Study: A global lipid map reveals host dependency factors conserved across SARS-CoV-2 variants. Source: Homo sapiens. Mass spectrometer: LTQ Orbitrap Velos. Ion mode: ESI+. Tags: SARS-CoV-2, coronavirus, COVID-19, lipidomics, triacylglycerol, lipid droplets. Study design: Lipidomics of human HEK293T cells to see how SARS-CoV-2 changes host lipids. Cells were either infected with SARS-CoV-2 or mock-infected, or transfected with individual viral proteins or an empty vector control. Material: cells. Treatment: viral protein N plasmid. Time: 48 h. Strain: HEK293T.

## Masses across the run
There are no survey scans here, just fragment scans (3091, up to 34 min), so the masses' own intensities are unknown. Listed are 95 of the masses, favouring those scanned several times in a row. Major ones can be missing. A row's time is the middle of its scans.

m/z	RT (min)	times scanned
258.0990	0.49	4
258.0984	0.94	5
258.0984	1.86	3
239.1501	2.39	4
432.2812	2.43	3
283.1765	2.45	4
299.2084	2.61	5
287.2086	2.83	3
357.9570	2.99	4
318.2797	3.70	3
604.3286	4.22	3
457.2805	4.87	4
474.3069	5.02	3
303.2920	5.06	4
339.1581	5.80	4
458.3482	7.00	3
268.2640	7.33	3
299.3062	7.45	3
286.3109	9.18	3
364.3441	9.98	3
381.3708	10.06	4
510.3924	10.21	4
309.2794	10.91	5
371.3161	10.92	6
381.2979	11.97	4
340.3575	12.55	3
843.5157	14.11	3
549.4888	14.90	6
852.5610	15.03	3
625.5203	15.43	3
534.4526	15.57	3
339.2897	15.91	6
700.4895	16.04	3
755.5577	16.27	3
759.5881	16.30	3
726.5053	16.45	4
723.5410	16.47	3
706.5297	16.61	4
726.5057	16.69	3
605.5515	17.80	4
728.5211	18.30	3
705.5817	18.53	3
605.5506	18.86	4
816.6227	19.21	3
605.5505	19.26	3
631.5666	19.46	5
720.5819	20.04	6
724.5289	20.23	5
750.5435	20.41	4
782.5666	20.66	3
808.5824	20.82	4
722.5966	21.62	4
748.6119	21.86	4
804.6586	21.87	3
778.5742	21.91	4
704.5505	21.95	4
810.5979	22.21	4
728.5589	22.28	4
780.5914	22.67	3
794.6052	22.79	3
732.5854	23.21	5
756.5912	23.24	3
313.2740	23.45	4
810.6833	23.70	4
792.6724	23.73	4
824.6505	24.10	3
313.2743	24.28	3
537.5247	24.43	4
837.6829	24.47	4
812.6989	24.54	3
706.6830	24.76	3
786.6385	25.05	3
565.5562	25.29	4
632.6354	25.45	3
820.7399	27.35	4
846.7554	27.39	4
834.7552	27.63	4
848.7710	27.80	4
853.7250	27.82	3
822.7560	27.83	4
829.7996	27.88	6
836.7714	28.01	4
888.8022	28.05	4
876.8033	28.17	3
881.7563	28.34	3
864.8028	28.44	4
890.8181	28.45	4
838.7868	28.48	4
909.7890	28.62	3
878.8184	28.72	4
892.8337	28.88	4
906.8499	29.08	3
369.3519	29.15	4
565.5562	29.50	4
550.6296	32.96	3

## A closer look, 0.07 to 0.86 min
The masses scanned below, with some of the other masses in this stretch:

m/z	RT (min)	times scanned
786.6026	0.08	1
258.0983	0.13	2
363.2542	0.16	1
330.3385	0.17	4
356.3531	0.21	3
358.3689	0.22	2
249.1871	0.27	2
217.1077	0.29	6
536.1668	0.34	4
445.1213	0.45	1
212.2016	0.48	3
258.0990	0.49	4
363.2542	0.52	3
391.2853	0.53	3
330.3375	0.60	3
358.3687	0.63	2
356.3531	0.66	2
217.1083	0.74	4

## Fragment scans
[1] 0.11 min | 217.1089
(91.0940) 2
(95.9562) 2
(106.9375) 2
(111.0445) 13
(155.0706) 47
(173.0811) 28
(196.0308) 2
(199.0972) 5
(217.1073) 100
Small ions: 173.0811 C8H13O4+, 155.0706 C8H11O3+, 111.0445 C6H7O2+.

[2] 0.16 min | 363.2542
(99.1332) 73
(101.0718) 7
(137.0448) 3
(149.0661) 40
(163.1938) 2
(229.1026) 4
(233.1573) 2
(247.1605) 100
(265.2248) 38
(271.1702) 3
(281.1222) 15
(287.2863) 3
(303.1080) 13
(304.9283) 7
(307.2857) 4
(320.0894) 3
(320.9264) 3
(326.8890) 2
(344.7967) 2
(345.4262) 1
Tentative composition C22H35O4+. A better scan would help confirm this. Some main peaks are unassigned, so the spectrum may be mixed.

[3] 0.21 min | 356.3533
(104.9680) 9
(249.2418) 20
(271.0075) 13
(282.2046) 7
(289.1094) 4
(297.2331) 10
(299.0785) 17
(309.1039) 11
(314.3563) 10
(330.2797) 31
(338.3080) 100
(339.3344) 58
Ion formula C22H46NO2+; adduct and structure open. A better scan would help confirm this. Some main peaks are unassigned, so the spectrum may be mixed.

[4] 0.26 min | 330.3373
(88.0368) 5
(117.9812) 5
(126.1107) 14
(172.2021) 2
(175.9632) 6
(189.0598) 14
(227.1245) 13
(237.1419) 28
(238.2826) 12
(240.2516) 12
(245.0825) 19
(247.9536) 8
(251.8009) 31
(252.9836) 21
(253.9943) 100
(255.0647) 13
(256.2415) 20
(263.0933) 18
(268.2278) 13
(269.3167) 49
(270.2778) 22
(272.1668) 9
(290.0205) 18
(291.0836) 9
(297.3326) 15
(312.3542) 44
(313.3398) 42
Tentative composition C20H44NO2+. Some main peaks are unassigned, so the spectrum may be mixed.

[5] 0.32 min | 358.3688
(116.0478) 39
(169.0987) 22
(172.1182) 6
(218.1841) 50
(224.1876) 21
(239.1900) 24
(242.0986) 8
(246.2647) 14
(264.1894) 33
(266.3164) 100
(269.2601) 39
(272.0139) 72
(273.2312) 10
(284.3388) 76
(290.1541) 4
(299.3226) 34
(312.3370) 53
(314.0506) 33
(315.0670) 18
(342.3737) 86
Tentative composition C22H48NO2+. A better scan would help confirm this. Some main peaks are unassigned, so the spectrum may be mixed.

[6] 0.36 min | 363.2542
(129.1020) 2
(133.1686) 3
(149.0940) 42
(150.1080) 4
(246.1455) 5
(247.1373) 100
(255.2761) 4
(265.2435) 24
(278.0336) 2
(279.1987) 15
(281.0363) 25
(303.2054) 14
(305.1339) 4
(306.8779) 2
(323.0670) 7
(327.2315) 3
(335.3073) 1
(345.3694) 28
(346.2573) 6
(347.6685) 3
Tentative composition C22H35O4+. A better scan would help confirm this. Some main peaks are unassigned, so the spectrum may be mixed.

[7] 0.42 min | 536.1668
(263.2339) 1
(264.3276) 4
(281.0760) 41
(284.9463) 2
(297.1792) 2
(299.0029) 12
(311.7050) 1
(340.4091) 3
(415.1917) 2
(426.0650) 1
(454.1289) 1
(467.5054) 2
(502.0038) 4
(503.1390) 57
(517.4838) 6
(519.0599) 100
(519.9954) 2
Reads as siloxane background ion. A better scan would help confirm this. Confidence 0.93.

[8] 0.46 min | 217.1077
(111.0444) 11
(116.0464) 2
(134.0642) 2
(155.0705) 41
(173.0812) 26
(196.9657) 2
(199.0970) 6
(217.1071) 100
Formula candidates: C10H17O5+ 0.87. Top candidate: [M+H]+ of C10H16O5. Assuming C10H17O5+: fragment formulas: 199.0970 C10H15O4+, 173.0812 C8H13O4+, 155.0705 C8H11O3+, 111.0444 C6H7O2+. Mass differences fit H2O to 199.0970.

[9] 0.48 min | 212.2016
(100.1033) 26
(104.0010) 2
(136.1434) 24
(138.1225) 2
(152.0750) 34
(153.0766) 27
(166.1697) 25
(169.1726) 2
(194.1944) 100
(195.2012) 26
Tentative composition C13H26NO+. A better scan would help confirm this. Some main peaks are unassigned, so the spectrum may be mixed.

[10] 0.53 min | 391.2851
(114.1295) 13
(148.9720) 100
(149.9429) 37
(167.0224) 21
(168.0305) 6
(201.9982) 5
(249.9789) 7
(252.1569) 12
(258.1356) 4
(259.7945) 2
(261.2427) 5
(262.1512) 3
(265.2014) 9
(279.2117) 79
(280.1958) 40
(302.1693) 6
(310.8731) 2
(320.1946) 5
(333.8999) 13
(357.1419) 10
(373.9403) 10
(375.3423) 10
Tentative composition C24H39O4+. A better scan would help confirm this. Some main peaks are unassigned, so the spectrum may be mixed.

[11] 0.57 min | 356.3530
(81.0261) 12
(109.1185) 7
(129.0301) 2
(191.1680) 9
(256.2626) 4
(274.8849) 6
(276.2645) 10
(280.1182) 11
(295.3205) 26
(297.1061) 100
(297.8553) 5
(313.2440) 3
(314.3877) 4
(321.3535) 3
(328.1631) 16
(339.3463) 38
Tentative composition C22H46NO2+. Some main peaks are unassigned, so the spectrum may be mixed.

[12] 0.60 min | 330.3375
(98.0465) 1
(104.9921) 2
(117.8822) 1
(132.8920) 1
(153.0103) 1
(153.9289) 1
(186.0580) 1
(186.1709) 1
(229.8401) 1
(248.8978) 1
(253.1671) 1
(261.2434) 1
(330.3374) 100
Ion formula C20H44NO2+; adduct and structure open. A better scan would help confirm this.

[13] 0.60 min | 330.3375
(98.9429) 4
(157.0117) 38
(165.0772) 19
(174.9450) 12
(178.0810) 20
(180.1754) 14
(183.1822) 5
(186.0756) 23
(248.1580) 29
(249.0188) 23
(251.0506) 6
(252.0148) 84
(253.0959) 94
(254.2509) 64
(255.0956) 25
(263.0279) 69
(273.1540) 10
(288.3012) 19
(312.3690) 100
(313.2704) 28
Tentative composition C20H44NO2+. A better scan would help confirm this. Some main peaks are unassigned, so the spectrum may be mixed.

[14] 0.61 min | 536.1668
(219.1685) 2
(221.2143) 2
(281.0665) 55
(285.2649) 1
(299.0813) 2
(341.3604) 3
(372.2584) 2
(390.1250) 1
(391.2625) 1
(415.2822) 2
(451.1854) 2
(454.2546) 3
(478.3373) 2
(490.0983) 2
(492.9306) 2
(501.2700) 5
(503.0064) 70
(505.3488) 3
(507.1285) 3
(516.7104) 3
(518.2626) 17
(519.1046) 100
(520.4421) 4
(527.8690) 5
Reads as siloxane background ion. A better scan would help confirm this. Confidence 0.93.

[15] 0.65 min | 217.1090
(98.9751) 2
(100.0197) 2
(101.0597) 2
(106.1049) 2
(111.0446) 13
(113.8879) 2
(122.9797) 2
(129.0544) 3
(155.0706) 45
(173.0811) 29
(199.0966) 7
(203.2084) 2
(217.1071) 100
Small ions: 173.0811 C8H13O4+, 155.0706 C8H11O3+, 111.0446 C6H7O2+.

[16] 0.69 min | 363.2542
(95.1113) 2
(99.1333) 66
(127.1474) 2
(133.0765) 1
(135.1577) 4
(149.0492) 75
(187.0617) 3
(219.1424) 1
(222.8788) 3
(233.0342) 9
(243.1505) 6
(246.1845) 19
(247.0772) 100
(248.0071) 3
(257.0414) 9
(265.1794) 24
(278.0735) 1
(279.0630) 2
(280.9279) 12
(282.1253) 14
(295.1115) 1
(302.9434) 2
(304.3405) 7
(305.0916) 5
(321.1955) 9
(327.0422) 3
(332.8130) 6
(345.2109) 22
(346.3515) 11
Tentative composition C22H35O4+. A better scan would help confirm this. Some main peaks are unassigned, so the spectrum may be mixed.

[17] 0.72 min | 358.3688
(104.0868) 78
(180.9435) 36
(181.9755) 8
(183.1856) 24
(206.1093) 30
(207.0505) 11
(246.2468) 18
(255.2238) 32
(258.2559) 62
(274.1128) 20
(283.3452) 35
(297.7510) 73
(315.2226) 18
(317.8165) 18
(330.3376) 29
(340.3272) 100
Tentative composition C22H48NO2+. A better scan would help confirm this. Some main peaks are unassigned, so the spectrum may be mixed.

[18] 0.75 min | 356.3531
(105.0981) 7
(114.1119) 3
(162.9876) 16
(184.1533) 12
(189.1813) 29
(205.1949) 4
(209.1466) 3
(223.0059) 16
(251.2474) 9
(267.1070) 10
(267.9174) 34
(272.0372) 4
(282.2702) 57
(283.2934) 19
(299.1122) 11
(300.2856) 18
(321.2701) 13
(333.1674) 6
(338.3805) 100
Tentative composition C22H46NO2+. A better scan would help confirm this. Some main peaks are unassigned, so the spectrum may be mixed.

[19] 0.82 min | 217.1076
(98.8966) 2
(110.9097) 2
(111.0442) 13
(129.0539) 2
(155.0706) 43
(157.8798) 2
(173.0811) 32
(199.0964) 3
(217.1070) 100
Formula candidates: C10H17O5+ 0.86. Top candidate: [M+H]+ of C10H16O5. Assuming C10H17O5+: assigned ions: 199.0964 C10H15O4+, 173.0811 C8H13O4+, 155.0706 C8H11O3+, 129.0539 C6H9O3+, 111.0442 C6H7O2+.

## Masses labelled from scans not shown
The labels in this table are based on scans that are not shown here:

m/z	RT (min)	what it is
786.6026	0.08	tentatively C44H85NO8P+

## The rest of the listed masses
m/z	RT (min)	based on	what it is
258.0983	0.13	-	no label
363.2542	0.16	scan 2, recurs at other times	tentatively C22H35O4+ (the spectrum may be mixed) (perhaps background, or a peak's tail)
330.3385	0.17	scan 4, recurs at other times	tentatively C20H44NO2+ (the spectrum may be mixed) (perhaps background, or a peak's tail)
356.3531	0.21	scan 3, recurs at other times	probably C22H46NO2+ (the spectrum may be mixed) (perhaps background, or a peak's tail)
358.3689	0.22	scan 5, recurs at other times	tentatively C22H48NO2+ (the spectrum may be mixed) (perhaps background, or a peak's tail)
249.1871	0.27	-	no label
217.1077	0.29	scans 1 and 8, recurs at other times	no label (perhaps background, or a peak's tail)
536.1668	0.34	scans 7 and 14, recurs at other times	probably a siloxane background ion (perhaps background, or a peak's tail)
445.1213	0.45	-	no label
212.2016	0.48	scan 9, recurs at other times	tentatively C13H26NO+ (the spectrum may be mixed) (perhaps background, or a peak's tail)
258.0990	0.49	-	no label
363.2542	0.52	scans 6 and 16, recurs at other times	tentatively C22H35O4+ (the spectrum may be mixed) (perhaps background, or a peak's tail)
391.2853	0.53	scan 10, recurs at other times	tentatively C24H39O4+ (the spectrum may be mixed) (perhaps background, or a peak's tail)
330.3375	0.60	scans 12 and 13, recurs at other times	probably C20H44NO2+ (perhaps background, or a peak's tail)
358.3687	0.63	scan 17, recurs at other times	tentatively C22H48NO2+ (the spectrum may be mixed) (perhaps background, or a peak's tail)
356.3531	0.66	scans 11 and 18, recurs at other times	tentatively C22H46NO2+ (the spectrum may be mixed) (perhaps background, or a peak's tail)
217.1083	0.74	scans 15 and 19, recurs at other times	no label (perhaps background, or a peak's tail)